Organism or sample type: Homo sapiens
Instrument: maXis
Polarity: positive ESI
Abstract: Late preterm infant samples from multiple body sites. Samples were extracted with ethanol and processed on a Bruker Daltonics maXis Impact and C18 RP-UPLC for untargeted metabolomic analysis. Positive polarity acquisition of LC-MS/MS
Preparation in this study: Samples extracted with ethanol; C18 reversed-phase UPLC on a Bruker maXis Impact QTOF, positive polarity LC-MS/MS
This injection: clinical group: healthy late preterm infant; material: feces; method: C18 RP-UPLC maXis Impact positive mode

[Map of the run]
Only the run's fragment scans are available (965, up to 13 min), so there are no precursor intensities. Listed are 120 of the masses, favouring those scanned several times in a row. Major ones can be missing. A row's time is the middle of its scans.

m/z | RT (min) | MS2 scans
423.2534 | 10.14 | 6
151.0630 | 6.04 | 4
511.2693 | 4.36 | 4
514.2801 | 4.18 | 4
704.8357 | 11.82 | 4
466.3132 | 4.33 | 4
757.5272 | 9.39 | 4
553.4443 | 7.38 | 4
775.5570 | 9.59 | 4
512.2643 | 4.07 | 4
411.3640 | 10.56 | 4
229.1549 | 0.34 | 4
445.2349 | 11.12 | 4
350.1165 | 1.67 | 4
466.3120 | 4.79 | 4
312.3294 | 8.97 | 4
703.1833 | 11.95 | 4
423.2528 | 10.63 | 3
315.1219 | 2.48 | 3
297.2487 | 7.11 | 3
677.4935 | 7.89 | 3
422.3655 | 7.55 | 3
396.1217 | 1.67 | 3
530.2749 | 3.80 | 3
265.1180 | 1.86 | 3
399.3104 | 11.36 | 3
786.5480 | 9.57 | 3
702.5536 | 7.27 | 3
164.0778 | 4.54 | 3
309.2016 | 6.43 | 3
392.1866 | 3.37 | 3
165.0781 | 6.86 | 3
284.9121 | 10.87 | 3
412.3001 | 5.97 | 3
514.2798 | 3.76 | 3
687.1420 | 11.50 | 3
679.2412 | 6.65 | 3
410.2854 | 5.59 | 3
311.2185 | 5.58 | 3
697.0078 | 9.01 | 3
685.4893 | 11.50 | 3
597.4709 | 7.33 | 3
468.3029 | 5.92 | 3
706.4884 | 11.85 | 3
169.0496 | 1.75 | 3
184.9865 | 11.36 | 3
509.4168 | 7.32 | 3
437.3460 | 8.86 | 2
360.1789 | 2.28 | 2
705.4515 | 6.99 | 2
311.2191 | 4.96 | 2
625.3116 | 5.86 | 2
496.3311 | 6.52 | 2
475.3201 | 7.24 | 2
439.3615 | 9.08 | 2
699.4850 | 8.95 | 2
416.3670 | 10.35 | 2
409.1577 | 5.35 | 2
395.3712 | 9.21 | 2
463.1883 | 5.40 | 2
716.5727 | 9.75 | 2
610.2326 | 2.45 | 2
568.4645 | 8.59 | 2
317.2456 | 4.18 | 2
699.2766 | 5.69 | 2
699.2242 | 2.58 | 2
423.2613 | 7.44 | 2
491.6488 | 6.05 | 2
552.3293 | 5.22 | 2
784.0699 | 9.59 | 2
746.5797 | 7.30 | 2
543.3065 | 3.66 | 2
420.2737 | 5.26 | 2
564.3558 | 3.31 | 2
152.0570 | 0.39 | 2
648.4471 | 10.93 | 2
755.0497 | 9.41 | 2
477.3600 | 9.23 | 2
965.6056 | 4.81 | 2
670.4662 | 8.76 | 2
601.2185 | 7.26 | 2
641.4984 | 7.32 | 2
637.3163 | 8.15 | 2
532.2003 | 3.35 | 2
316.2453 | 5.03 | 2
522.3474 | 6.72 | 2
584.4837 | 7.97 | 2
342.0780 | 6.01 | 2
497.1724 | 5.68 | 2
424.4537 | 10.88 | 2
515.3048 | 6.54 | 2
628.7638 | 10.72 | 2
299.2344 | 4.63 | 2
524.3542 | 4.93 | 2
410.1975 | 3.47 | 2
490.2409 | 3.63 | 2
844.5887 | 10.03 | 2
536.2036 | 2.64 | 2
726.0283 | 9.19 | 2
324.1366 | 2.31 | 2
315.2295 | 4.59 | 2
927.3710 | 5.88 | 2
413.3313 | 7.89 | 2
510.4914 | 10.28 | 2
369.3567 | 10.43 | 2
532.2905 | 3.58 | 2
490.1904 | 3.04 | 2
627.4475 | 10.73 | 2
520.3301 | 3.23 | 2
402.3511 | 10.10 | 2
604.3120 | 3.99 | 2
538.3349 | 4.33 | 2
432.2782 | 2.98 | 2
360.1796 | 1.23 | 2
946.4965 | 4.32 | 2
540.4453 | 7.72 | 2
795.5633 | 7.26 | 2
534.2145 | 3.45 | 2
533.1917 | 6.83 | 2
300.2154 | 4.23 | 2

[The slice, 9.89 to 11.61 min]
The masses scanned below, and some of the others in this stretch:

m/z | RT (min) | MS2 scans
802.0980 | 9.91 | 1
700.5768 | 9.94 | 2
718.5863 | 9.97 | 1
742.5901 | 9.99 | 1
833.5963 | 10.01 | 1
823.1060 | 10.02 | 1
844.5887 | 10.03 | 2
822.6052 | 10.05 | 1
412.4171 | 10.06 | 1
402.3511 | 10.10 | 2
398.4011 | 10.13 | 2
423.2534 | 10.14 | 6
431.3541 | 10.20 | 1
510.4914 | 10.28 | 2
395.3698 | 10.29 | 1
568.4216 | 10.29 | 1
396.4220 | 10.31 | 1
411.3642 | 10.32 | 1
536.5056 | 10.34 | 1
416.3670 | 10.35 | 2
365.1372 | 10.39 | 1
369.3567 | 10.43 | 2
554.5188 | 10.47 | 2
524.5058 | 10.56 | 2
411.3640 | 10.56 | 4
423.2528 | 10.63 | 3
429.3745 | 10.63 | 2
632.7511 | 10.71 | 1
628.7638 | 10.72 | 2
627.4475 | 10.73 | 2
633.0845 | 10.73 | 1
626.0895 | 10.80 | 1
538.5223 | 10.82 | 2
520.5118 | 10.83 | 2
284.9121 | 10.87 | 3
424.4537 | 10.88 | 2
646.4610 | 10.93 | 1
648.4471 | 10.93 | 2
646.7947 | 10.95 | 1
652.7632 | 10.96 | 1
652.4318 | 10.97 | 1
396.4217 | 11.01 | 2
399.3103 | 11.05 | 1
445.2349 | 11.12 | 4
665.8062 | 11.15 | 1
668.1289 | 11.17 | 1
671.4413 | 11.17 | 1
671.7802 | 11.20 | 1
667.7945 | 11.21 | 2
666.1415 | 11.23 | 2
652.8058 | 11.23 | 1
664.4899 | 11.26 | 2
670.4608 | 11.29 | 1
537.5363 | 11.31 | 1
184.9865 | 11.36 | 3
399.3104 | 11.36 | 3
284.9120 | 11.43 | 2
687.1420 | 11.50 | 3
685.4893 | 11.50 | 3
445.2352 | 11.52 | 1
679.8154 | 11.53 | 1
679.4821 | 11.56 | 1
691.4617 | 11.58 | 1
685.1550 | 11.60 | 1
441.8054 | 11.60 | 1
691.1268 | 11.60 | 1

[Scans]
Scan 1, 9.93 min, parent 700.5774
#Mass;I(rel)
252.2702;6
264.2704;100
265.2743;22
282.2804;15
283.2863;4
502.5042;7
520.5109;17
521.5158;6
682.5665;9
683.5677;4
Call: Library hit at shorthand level: HexCer 18:1;O2/16:0 | C40H77NO8 | [M+H]+. Double-bond positions are not determined. Belongs to hexosylceramide.
Fragment ions: 682.5665 C40H76NO7+; 520.5109 C34H66NO2+; 282.2804 C18H36NO+; 264.2704 C18H34N+; 252.2702 C17H34N+

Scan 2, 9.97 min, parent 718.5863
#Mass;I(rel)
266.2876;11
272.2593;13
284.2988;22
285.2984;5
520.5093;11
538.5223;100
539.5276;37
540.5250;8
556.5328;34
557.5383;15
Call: Tentatively the lipid HexCer 34:0;O3 (C40H79NO9, [M+H]+).
Fragment ions: 556.5328 C34H70NO4+; 538.5223 C34H68NO3+; 520.5093 C34H66NO2+; 272.2593 C16H34NO2+

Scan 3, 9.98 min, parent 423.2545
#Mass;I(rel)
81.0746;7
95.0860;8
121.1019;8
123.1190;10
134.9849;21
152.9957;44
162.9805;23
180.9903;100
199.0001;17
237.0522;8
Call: Fragments with one fitting formula: 121.1019 C9H13+, 95.0860 C7H11+.

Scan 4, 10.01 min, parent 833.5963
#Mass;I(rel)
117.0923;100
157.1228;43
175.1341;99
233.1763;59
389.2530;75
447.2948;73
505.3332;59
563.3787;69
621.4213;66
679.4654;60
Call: Fragments with one fitting formula: 117.0923 C6H13O2+.

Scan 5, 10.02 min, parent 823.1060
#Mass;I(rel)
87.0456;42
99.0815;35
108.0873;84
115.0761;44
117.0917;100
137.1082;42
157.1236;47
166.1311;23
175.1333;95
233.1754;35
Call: Fragments with one fitting formula: 157.1236 C9H17O2+, 137.1082 C8H13N2+, 87.0456 C4H7O2+.

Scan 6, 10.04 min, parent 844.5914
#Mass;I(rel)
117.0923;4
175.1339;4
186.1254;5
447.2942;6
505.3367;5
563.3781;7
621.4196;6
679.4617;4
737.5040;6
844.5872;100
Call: Unassigned.

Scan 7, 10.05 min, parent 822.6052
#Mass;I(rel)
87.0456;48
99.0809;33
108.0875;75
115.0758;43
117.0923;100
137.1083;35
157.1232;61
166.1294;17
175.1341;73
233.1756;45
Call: Fragments with one fitting formula: 137.1083 C8H13N2+, 87.0456 C4H7O2+.

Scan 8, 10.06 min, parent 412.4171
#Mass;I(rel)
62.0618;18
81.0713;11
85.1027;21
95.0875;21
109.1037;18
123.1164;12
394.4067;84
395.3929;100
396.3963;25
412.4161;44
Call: Losses from the precursor: NH3 to 395.3929, H2O to 394.4067. Fragments with one fitting formula: 85.1027 C6H13+, 81.0713 C6H9+.

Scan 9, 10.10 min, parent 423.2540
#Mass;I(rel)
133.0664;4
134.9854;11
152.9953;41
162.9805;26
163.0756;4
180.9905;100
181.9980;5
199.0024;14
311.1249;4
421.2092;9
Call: Ion C20H40O7P+, likely [M+H]+ of C20H39O7P; structure open. This scan alone may not settle the call.
Ranked candidates for C20H39O7P [M+H]+: dibutyl 2-dibutoxyphosphorylbutanedioate, CCCCOC(=O)CC(C(=O)OCCCC)P(=O)(OCCCC)OCCCC (0.26); (1,4-dioctoxy-1,4-dioxobutan-2-yl)phosphonic acid, CCCCCCCCOC(=O)CC(C(=O)OCCCCCCCC)P(=O)(O)O (0.10); none of these (0.64)
Fragment ions: 311.1249 C12H24O7P+; 180.9905 C4H6O6P+; 162.9805 C4H4O5P+; 152.9953 C3H6O5P+; 134.9854 C3H4O4P+; 133.0664 C9H9O+

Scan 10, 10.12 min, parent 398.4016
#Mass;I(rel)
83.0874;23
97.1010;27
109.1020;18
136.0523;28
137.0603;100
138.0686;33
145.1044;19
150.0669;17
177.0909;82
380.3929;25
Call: Tentative composition C25H52NO2+. This scan alone may not settle the call.

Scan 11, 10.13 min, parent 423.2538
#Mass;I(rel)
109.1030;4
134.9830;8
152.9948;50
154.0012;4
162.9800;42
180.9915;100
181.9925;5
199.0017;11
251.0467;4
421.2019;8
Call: Tentative composition C20H40O7P+. This scan alone may not settle the call.

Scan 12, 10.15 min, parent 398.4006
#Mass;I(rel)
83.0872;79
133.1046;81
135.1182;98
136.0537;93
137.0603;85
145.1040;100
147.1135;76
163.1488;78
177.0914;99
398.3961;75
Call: Tentative composition C25H52NO2+. This scan alone may not settle the call.
Fragment ions: 398.3961 C25H52NO2+ precursor; 163.1488 C12H19+; 135.1182 C10H15+; 83.0872 C6H11+

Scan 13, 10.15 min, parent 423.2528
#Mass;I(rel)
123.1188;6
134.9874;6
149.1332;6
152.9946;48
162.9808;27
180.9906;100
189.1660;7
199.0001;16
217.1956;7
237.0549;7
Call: Ion C20H40O7P+, likely [M+H]+ of C20H39O7P; structure open. This scan alone may not settle the call.
Ranked candidates for C20H39O7P [M+H]+: dibutyl 2-dibutoxyphosphorylbutanedioate, CCCCOC(=O)CC(C(=O)OCCCC)P(=O)(OCCCC)OCCCC (0.30); (1,4-dioctoxy-1,4-dioxobutan-2-yl)phosphonic acid, CCCCCCCCOC(=O)CC(C(=O)OCCCCCCCC)P(=O)(O)O (0.11); none of these (0.59)
Fragment ions: 217.1956 C16H25+; 180.9906 C4H6O6P+; 152.9946 C3H6O5P+; 149.1332 C11H17+

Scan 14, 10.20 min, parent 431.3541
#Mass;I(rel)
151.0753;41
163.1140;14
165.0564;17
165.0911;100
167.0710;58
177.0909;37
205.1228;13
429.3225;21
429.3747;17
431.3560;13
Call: Tentative composition C28H47O3+. This scan alone may not settle the call.
Ranked candidates for C28H46O3 [M+H]+: CC1=C(C)C2=C(CCC(C)(CCCC(C)CCCC(C)CCCC(C)C)O2)C(=O)C1=O (0.07); CC(=CCC1=C(O)C(C)=C(C)C(=O)C1=O)CCCC(C)CCCC(C)CCCC(C)C (0.04); Cc1c(O)cc2c(c1C)OC(C)(CCCC(C)CCCC(C)CCCC(C)C)CC2=O (0.03); none of these (0.86)
Fragment ions: 431.3560 C28H47O3+ precursor; 205.1228 C13H17O2+; 177.0909 C11H13O2+; 167.0710 C9H11O3+; 165.0911 C10H13O2+; 151.0753 C9H11O2+

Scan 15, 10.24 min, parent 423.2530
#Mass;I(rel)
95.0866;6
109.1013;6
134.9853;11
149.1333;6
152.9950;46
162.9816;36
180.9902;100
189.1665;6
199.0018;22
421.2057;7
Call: Ion C20H40O7P+, likely [M+H]+ of C20H39O7P; structure open. This scan alone may not settle the call.
Ranked candidates for C20H39O7P [M+H]+: dibutyl 2-dibutoxyphosphorylbutanedioate, CCCCOC(=O)CC(C(=O)OCCCC)P(=O)(OCCCC)OCCCC (0.26); (1,4-dioctoxy-1,4-dioxobutan-2-yl)phosphonic acid, CCCCCCCCOC(=O)CC(C(=O)OCCCCCCCC)P(=O)(O)O (0.10); none of these (0.64)
Fragment ions: 180.9902 C4H6O6P+; 152.9950 C3H6O5P+; 149.1333 C11H17+; 134.9853 C3H4O4P+; 109.1013 C8H13+; 95.0866 C7H11+

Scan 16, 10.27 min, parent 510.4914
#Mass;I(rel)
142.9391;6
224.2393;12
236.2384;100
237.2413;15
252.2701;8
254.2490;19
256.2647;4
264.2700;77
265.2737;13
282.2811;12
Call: Tentatively the lipid Cer 32:1;O2 (C32H63NO3, [M+H]+). This scan alone may not settle the call.
Fragment ions: 282.2811 C18H36NO+; 264.2700 C18H34N+; 256.2647 C16H34NO+; 254.2490 C16H32NO+; 252.2701 C17H34N+; 236.2384 C16H30N+; 224.2393 C15H30N+

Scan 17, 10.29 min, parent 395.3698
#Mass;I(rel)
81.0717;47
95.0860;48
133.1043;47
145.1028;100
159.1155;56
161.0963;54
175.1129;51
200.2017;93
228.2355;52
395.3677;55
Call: Tentative composition C29H47+. This scan alone may not settle the call. Some main peaks are unassigned, so the spectrum may be mixed.

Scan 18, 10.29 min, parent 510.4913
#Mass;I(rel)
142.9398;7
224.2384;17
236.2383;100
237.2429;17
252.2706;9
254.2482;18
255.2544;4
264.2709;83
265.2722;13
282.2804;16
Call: Tentatively the lipid Cer 32:1;O2 (C32H63NO3, [M+H]+). This scan alone may not settle the call.
Fragment ions: 282.2804 C18H36NO+; 264.2709 C18H34N+; 254.2482 C16H32NO+; 252.2706 C17H34N+; 236.2383 C16H30N+; 224.2384 C15H30N+

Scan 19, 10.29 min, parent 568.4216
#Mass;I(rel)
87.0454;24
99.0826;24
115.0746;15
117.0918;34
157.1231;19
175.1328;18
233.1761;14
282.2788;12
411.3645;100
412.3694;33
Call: Formula candidates: C32H58NO7+ 0.12. Fragments with one fitting formula: 87.0454 C4H7O2+.

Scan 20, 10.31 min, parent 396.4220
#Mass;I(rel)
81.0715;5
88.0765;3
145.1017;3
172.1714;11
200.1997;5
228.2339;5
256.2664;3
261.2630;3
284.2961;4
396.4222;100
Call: Tentative composition C26H54NO+. This scan alone may not settle the call.

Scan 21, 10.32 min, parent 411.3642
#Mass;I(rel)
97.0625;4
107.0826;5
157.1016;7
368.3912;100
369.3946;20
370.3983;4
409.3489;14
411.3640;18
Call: Tentative composition C29H47O+. This scan alone may not settle the call. Some main peaks are unassigned, so the spectrum may be mixed.

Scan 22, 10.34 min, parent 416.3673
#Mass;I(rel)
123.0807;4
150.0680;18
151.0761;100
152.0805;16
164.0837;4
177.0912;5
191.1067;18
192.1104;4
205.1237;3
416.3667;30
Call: Formula candidates: C24H50NO4+ 0.12.

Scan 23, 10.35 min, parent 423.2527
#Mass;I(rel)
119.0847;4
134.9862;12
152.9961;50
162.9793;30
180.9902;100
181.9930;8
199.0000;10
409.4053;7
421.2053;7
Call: Ion C20H40O7P+, likely [M+H]+ of C20H39O7P; structure open. This scan alone may not settle the call.
Ranked candidates for C20H39O7P [M+H]+: dibutyl 2-dibutoxyphosphorylbutanedioate, CCCCOC(=O)CC(C(=O)OCCCC)P(=O)(OCCCC)OCCCC (0.30); (1,4-dioctoxy-1,4-dioxobutan-2-yl)phosphonic acid, CCCCCCCCOC(=O)CC(C(=O)OCCCCCCCC)P(=O)(O)O (0.11); none of these (0.59)
Fragment ions: 180.9902 C4H6O6P+; 162.9793 C4H4O5P+; 152.9961 C3H6O5P+; 119.0847 C9H11+

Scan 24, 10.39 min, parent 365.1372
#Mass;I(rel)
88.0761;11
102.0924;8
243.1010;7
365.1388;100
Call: Tentative composition C20H22NaO5+. This scan alone may not settle the call.

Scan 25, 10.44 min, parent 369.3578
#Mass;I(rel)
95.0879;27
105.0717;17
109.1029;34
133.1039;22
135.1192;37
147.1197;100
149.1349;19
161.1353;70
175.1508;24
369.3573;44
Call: Fragments with one fitting formula: 109.1029 C8H13+.

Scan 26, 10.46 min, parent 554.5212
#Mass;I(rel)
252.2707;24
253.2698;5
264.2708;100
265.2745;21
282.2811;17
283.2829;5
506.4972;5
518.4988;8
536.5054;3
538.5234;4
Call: Formula candidates: C38H68NO+ 0.18.

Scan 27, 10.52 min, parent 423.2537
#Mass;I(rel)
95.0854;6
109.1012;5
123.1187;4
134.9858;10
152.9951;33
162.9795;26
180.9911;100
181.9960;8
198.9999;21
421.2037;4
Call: Tentative composition C20H40O7P+. This scan alone may not settle the call.
Ranked candidates for C20H39O7P [M+H]+: dibutyl 2-dibutoxyphosphorylbutanedioate, CCCCOC(=O)CC(C(=O)OCCCC)P(=O)(OCCCC)OCCCC (0.23); (1,4-dioctoxy-1,4-dioxobutan-2-yl)phosphonic acid, CCCCCCCCOC(=O)CC(C(=O)OCCCCCCCC)P(=O)(O)O (0.08); none of these (0.69)
Fragment ions: 180.9911 C4H6O6P+; 162.9795 C4H4O5P+; 152.9951 C3H6O5P+; 109.1012 C8H13+; 95.0854 C7H11+

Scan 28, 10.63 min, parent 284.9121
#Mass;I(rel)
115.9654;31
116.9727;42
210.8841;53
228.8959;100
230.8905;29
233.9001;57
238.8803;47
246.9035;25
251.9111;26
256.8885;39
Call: Reads as inorganic or metal-containing ion.

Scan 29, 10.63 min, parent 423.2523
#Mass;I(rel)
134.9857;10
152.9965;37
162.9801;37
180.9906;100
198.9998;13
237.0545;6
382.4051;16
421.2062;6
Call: [M+H]+ of C20H39O7P; best candidate, uncertain: dibutyl 2-dibutoxyphosphorylbutanedioate, CCCCOC(=O)CC(C(=O)OCCCC)P(=O)(OCCCC)OCCCC. This scan alone may not settle the call.
Ranked candidates for C20H39O7P [M+H]+: dibutyl 2-dibutoxyphosphorylbutanedioate, CCCCOC(=O)CC(C(=O)OCCCC)P(=O)(OCCCC)OCCCC (0.53); none of these (0.47)
Fragment ions: 237.0545 C8H14O6P+; 198.9998 C4H8O7P+; 180.9906 C4H6O6P+; 162.9801 C4H4O5P+; 134.9857 C3H4O4P+

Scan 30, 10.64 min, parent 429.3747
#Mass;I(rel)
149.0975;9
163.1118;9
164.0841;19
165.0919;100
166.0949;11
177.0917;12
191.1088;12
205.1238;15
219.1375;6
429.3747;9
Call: Ion C29H49O2+, likely [M+H]+ of C29H48O2; structure open. Likely class: Prenol lipids.
Fragment ions: 429.3747 C29H49O2+ precursor; 219.1375 C14H19O2+; 205.1238 C13H17O2+; 177.0917 C11H13O2+; 165.0919 C10H13O2+; 163.1118 C11H15O+; 149.0975 C10H13O+

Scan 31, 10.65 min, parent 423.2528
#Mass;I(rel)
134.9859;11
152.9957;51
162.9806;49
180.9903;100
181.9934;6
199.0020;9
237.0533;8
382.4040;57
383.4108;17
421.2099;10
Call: Ion C20H40O7P+, likely [M+H]+ of C20H39O7P; structure open. This scan alone may not settle the call.
Ranked candidates for C20H39O7P [M+H]+: dibutyl 2-dibutoxyphosphorylbutanedioate, CCCCOC(=O)CC(C(=O)OCCCC)P(=O)(OCCCC)OCCCC (0.45); none of these (0.55)
Fragment ions: 237.0533 C8H14O6P+; 180.9903 C4H6O6P+; 162.9806 C4H4O5P+; 152.9957 C3H6O5P+

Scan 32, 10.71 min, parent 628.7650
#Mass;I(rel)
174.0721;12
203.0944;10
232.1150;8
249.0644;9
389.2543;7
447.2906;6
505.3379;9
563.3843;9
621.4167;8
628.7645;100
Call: Unassigned.

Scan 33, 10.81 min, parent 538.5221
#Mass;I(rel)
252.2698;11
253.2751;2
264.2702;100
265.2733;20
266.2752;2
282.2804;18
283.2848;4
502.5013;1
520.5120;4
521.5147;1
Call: Cer 18:1;O2/16:0, C34H67NO3, [M+H]+ (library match). Belongs to ceramide.
Fragment ions: 520.5120 C34H66NO2+; 282.2804 C18H36NO+; 264.2702 C18H34N+; 252.2698 C17H34N+

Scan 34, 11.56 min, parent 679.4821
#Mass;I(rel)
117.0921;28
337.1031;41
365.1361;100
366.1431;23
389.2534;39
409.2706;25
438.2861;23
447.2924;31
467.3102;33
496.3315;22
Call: No confident match or formula.

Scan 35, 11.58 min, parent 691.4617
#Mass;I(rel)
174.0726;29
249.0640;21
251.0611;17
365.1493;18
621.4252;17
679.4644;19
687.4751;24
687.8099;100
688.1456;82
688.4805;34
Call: Not annotated.

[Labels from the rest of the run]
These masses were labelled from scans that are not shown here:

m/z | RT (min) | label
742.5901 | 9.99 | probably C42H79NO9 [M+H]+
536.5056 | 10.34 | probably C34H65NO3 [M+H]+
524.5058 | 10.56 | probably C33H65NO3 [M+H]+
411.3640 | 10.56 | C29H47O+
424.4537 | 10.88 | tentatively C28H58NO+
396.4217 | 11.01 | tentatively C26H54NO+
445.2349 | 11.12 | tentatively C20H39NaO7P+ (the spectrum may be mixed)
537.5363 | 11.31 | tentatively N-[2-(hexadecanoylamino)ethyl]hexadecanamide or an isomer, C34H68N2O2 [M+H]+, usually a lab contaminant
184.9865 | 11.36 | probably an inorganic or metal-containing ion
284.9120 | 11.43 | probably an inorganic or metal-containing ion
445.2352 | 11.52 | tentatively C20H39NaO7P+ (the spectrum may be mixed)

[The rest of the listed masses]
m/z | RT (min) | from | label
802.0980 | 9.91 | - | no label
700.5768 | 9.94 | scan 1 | putatively HexCer 18:1;O2/16:0, C40H77NO8 [M+H]+
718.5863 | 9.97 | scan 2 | tentatively HexCer 34:0;O3, C40H79NO9 [M+H]+
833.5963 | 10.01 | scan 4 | no label
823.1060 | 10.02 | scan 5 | no label
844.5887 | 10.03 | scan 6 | no label
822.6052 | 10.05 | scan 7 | no label
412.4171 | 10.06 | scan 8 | no label
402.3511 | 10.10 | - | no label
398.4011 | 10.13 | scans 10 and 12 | tentatively C25H52NO2+
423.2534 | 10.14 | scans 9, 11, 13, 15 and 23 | probably C20H39O7P [M+H]+
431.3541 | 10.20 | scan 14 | tentatively C28H47O3+
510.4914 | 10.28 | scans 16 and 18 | tentatively Cer 32:1;O2, C32H63NO3 [M+H]+
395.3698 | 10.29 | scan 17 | tentatively C29H47+ (the spectrum may be mixed)
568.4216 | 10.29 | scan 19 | no label
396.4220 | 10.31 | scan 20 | tentatively C26H54NO+
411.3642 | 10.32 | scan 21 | tentatively C29H47O+ (the spectrum may be mixed)
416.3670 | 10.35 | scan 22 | no label
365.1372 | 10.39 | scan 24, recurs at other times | tentatively C20H22NaO5+ (perhaps background, or a peak's tail)
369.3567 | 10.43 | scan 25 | no label
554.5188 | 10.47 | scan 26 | no label
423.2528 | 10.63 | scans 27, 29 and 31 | tentatively dibutyl 2-dibutoxyphosphorylbutanedioate, C20H39O7P [M+H]+, usually a lab contaminant
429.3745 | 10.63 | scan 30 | probably C29H48O2 [M+H]+
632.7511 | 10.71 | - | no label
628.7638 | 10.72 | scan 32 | no label
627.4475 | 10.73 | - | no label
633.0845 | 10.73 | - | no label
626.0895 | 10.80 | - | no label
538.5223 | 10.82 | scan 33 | putatively Cer 18:1;O2/16:0, C34H67NO3 [M+H]+
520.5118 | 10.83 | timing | probably [M+H-H2O]+ of the molecule that gives 538.5223 (putatively Cer 18:1;O2/16:0)
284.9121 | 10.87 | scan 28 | probably an inorganic or metal-containing ion
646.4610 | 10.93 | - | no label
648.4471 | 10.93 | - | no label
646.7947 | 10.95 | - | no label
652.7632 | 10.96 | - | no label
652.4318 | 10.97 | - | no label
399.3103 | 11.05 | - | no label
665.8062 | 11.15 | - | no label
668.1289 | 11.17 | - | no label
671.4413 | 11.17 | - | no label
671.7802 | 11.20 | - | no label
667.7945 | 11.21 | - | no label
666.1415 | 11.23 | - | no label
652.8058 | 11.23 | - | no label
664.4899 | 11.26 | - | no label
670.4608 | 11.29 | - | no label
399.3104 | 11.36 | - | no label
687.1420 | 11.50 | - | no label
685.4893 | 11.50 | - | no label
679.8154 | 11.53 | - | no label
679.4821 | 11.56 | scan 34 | no label
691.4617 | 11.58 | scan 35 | no label
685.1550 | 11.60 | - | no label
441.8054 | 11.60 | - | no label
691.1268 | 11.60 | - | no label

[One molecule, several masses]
- At 10.82 min, 2 masses probably come from one molecule, putatively Cer 18:1;O2/16:0 (C34H67NO3): 538.5223 [M+H]+ and 520.5118 [M+H-H2O]+.